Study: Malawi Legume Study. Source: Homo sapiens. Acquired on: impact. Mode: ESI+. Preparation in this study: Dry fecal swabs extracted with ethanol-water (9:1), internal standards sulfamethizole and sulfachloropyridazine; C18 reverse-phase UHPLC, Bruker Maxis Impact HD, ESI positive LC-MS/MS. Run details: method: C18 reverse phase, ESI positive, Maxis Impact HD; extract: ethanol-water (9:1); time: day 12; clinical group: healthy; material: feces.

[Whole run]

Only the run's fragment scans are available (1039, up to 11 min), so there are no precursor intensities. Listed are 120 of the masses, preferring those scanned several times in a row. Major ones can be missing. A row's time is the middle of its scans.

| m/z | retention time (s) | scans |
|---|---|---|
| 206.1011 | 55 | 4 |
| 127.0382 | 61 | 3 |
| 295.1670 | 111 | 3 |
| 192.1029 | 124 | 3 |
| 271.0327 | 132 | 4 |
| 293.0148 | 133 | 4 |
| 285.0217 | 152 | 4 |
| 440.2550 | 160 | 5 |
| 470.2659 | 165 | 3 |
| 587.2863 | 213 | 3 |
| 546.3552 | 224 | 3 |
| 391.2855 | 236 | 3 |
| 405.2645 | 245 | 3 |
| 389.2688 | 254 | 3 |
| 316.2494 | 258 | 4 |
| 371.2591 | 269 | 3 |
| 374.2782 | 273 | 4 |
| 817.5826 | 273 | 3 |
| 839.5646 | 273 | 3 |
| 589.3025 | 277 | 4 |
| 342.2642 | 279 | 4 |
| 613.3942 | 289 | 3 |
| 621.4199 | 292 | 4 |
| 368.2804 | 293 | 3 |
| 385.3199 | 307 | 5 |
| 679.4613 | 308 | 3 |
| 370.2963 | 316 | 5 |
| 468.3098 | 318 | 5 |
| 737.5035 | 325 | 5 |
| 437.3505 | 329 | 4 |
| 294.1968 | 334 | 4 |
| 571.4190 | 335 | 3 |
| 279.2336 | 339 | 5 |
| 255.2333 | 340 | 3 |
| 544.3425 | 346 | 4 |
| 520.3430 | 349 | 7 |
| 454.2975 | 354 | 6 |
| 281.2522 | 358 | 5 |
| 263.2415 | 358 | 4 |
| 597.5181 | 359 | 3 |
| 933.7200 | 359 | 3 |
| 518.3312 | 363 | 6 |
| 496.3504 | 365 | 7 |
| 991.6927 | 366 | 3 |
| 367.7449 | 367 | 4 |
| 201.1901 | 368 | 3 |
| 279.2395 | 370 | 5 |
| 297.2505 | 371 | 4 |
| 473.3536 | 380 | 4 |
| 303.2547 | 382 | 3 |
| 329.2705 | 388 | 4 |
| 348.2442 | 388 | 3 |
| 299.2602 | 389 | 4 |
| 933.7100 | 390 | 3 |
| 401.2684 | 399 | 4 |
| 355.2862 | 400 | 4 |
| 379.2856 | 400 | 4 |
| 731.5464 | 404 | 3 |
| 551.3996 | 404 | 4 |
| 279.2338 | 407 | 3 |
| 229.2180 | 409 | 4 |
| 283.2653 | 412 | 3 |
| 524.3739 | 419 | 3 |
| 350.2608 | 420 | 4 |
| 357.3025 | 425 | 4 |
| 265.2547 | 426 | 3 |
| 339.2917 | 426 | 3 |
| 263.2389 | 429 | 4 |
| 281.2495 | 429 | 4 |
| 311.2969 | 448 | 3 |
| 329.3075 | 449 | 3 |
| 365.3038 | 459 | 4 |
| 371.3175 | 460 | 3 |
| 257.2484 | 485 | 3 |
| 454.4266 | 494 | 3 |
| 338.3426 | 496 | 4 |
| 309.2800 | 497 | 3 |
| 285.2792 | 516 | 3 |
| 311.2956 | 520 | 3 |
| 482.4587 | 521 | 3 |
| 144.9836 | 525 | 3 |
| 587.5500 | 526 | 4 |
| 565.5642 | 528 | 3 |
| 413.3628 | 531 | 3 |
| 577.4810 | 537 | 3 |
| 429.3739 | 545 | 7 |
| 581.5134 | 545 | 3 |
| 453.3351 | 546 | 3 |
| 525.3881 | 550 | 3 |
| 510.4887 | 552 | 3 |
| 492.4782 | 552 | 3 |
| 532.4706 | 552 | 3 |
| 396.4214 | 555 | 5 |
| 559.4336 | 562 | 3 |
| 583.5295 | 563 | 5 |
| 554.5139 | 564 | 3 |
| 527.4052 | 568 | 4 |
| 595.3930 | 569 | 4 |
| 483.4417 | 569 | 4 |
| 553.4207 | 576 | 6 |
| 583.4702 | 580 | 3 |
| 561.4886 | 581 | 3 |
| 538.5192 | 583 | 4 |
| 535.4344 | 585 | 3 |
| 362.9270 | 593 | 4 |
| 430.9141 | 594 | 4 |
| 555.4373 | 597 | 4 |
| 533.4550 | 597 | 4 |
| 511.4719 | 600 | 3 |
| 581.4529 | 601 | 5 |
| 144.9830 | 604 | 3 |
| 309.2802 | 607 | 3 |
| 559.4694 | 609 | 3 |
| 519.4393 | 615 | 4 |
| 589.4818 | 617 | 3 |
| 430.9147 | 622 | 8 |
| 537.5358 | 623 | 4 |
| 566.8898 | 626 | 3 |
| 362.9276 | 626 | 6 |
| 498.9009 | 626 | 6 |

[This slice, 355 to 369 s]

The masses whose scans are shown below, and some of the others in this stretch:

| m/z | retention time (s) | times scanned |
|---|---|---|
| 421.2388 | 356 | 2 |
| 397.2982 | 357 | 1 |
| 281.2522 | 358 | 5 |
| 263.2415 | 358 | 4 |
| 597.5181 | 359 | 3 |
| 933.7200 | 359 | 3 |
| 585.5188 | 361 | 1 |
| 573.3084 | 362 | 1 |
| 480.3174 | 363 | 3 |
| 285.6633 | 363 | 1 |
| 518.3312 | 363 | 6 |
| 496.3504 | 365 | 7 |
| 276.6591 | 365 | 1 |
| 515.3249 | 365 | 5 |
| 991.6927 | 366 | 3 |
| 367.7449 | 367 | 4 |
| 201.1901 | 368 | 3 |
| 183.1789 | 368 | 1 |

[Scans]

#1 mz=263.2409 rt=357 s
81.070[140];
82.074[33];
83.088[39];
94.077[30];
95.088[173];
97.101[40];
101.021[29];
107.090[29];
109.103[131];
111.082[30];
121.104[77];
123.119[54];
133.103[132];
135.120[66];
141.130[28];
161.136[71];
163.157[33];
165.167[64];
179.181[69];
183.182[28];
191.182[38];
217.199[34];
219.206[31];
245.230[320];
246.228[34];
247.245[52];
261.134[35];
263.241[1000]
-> Ion formula C18H31O+; adduct and structure open. This scan alone may not settle the call.

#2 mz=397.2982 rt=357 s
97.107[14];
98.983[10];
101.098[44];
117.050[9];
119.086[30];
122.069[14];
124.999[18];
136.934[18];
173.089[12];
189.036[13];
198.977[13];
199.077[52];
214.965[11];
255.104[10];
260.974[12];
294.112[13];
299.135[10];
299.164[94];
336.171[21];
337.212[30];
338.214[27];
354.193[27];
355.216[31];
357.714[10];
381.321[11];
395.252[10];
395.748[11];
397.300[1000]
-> Formula: undetermined. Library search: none.

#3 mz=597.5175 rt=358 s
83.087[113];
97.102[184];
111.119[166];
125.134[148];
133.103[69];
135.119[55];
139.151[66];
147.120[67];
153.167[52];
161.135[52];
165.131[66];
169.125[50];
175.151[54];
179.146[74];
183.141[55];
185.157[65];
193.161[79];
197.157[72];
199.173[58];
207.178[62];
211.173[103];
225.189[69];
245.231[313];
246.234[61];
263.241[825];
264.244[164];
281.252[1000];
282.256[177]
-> Ion formula C36H69O6+; adduct and structure open. This scan alone may not settle the call. Some main peaks are unassigned, so the spectrum may be mixed.

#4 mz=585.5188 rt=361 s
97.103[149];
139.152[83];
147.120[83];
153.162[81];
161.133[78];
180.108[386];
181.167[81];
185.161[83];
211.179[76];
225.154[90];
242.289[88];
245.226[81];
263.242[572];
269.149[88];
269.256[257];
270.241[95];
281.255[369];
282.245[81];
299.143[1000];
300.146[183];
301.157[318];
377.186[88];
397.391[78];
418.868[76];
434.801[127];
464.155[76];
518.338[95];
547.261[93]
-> Low-mass fragments fit 97.103 C7H13+. Formula: undetermined. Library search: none.

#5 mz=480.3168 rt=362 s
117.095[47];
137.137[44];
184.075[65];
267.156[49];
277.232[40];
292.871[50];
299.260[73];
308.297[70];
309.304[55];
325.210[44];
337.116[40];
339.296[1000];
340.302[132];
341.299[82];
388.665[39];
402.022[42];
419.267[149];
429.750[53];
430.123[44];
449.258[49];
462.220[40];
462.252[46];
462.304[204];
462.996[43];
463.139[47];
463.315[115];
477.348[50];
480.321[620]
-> Tentative composition C27H46NO4S+. This spectrum alone may not be enough to confirm it. Estimated probability 0.78.
Assigned peaks:
  480.321 C27H46NO4S+ precursor
  462.304 C27H44NO3S+ (loss of H2O)
  419.267 C25H39O3S+ (loss of C2H7NO)
  308.297 C20H38NO+
  299.260 C18H35O3+
  184.075 C12H10NO+

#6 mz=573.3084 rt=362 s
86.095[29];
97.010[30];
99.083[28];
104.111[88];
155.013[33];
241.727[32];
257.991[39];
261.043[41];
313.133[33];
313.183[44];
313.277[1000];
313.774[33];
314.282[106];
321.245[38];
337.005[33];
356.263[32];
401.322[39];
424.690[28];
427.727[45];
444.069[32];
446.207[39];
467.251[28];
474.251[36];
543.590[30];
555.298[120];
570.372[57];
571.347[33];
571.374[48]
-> Tentatively the lipid LPI 16:0 (C25H49O12P, [M+H]+). Estimated probability 0.59.
Assigned peaks:
  555.298 C25H48O11P+ (loss of H2O)
  313.277 C19H37O3+
  313.183 C20H25O3+
  261.043 C13H9O6+

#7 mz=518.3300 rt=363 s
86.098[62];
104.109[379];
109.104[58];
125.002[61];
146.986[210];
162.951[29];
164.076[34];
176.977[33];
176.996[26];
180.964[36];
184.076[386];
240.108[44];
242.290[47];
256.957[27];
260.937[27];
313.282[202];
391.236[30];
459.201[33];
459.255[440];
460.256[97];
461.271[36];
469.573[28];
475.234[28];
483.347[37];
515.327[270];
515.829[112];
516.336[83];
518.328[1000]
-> Tentatively the lipid LPC 18:3 (C26H48NO7P, [M+H]+). This scan alone may not settle the call. Estimated probability 0.60.
Assigned peaks:
  518.328 C26H49NO7P+ precursor
  461.271 C23H42O7P+ (loss of C3H7N)
  459.255 C23H40O7P+ (loss of C3H9N)
  184.076 C12H10NO+
  176.996 C5H6O5P+
  146.986 C4H4O4P+
  104.109 C5H14NO+
  86.098 C5H12N+

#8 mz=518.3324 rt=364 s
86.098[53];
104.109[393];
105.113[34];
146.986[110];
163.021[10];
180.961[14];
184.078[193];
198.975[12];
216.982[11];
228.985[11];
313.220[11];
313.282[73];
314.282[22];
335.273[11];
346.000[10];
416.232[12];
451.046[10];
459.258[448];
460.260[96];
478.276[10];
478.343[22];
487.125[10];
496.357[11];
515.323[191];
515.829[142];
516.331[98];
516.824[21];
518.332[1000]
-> Mass differences fit C3H9N to 459.258. Low-mass fragments fit 104.109 C5H14NO+, 86.098 C5H12N+. Commonly read as 104.109 (choline), though other structures fit. Formula: undetermined. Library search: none.

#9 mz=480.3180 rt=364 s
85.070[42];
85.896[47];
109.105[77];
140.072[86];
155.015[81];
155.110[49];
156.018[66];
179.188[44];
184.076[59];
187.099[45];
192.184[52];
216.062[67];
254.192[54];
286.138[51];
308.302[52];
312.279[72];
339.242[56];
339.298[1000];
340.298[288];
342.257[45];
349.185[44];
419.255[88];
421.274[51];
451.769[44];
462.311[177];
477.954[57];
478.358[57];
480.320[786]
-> Tentative composition C27H46NO4S+. This spectrum alone may not be enough to confirm it. Estimated probability 0.67.
Assigned peaks:
  480.320 C27H46NO4S+ precursor
  349.185 C20H29O3S+
  254.192 C18H24N+
  187.099 C9H15O4+
  184.076 C12H10NO+
  140.072 C7H10NO2+

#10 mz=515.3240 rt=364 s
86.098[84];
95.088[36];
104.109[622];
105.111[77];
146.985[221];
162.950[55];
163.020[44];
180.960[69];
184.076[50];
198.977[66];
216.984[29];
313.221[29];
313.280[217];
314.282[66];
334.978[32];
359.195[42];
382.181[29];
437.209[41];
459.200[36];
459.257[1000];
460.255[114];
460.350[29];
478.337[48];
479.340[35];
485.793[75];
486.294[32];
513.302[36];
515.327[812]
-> Tentative composition C29H49NaO4P+. Another ion of the same compound would help confirm this. Some main peaks are unassigned, so the spectrum may be mixed.

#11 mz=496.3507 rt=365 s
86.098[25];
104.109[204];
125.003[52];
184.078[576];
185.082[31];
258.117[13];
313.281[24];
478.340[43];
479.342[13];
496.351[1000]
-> Tentative composition C24H50NO9+. This spectrum alone may not be enough to confirm it. Estimated probability 0.59.
Assigned peaks:
  496.351 C24H50NO9+ precursor
  478.340 C24H48NO8+ (loss of H2O)
  184.078 C12H10NO+
  86.098 C5H12N+

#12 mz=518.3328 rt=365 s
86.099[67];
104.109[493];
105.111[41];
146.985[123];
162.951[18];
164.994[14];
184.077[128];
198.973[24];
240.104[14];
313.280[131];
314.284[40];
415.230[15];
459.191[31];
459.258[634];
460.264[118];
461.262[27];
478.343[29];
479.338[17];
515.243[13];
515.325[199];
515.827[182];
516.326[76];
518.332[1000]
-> Mass differences fit C3H9N to 459.258. Low-mass fragments fit 104.109 C5H14NO+. Commonly read as 104.109 (choline), though other structures fit. Formula: undetermined. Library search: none.

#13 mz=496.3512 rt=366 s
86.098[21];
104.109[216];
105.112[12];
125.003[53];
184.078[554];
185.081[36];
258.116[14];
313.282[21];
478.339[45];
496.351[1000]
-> Tentative composition C24H50NO9+. This spectrum alone may not be enough to confirm it. Estimated probability 0.57.
Assigned peaks:
  496.351 C24H50NO9+ precursor
  478.339 C24H48NO8+ (loss of H2O)
  184.078 C12H10NO+

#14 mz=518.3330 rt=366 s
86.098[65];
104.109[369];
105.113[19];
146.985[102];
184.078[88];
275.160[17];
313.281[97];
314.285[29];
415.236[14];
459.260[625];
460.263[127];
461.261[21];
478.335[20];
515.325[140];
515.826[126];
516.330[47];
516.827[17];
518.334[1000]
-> Mass differences fit C3H9N to 459.260. Low-mass fragments fit 86.098 C5H12N+. Formula: undetermined. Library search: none.

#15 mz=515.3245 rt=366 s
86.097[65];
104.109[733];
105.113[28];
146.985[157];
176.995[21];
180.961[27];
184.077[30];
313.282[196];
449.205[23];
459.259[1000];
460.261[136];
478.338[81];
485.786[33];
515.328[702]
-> Mass differences fit C4H8 to 459.259. Low-mass fragments fit 104.109 C5H14NO+, 86.097 C5H12N+. Commonly read as 104.109 (choline), though other structures fit. Formula: undetermined. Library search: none.

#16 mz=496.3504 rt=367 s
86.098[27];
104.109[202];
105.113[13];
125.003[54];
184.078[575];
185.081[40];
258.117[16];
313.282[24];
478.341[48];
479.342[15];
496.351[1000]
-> Tentative composition C24H50NO9+. This spectrum alone may not be enough to confirm it. Estimated probability 0.59.
Assigned peaks:
  496.351 C24H50NO9+ precursor
  478.341 C24H48NO8+ (loss of H2O)
  184.078 C12H10NO+
  86.098 C5H12N+

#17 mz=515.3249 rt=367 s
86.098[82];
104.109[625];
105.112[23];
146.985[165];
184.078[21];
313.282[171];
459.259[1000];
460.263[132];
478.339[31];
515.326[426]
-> Tentative composition C29H49NaO4P+. Another ion of the same compound would help confirm this. Some main peaks are unassigned, so the spectrum may be mixed.

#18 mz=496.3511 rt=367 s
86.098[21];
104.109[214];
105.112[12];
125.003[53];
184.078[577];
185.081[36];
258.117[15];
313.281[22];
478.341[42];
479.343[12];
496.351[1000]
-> Tentative composition C24H50NO9+. This spectrum alone may not be enough to confirm it. Estimated probability 0.59.
Assigned peaks:
  496.351 C24H50NO9+ precursor
  478.341 C24H48NO8+ (loss of H2O)
  184.078 C12H10NO+

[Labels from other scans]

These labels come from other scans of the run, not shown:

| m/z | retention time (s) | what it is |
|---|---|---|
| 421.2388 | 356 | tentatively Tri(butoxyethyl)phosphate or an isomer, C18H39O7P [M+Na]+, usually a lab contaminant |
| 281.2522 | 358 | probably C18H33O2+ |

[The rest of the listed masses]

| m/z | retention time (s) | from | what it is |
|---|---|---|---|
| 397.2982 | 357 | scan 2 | no label |
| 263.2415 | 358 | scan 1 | probably C18H31O+ |
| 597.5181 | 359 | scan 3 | probably C36H69O6+ (the spectrum may be mixed) |
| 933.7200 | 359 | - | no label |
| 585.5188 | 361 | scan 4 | no label |
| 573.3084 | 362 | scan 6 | tentatively LPI 16:0, C25H49O12P [M+H]+ |
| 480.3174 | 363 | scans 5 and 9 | tentatively C27H46NO4S+ |
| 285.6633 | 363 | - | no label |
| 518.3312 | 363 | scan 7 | tentatively LPC 18:3, C26H48NO7P [M+H]+ |
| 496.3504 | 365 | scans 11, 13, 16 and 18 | tentatively C24H50NO9+ |
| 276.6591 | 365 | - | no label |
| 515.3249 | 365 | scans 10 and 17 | tentatively C29H49NaO4P+ (the spectrum may be mixed) |
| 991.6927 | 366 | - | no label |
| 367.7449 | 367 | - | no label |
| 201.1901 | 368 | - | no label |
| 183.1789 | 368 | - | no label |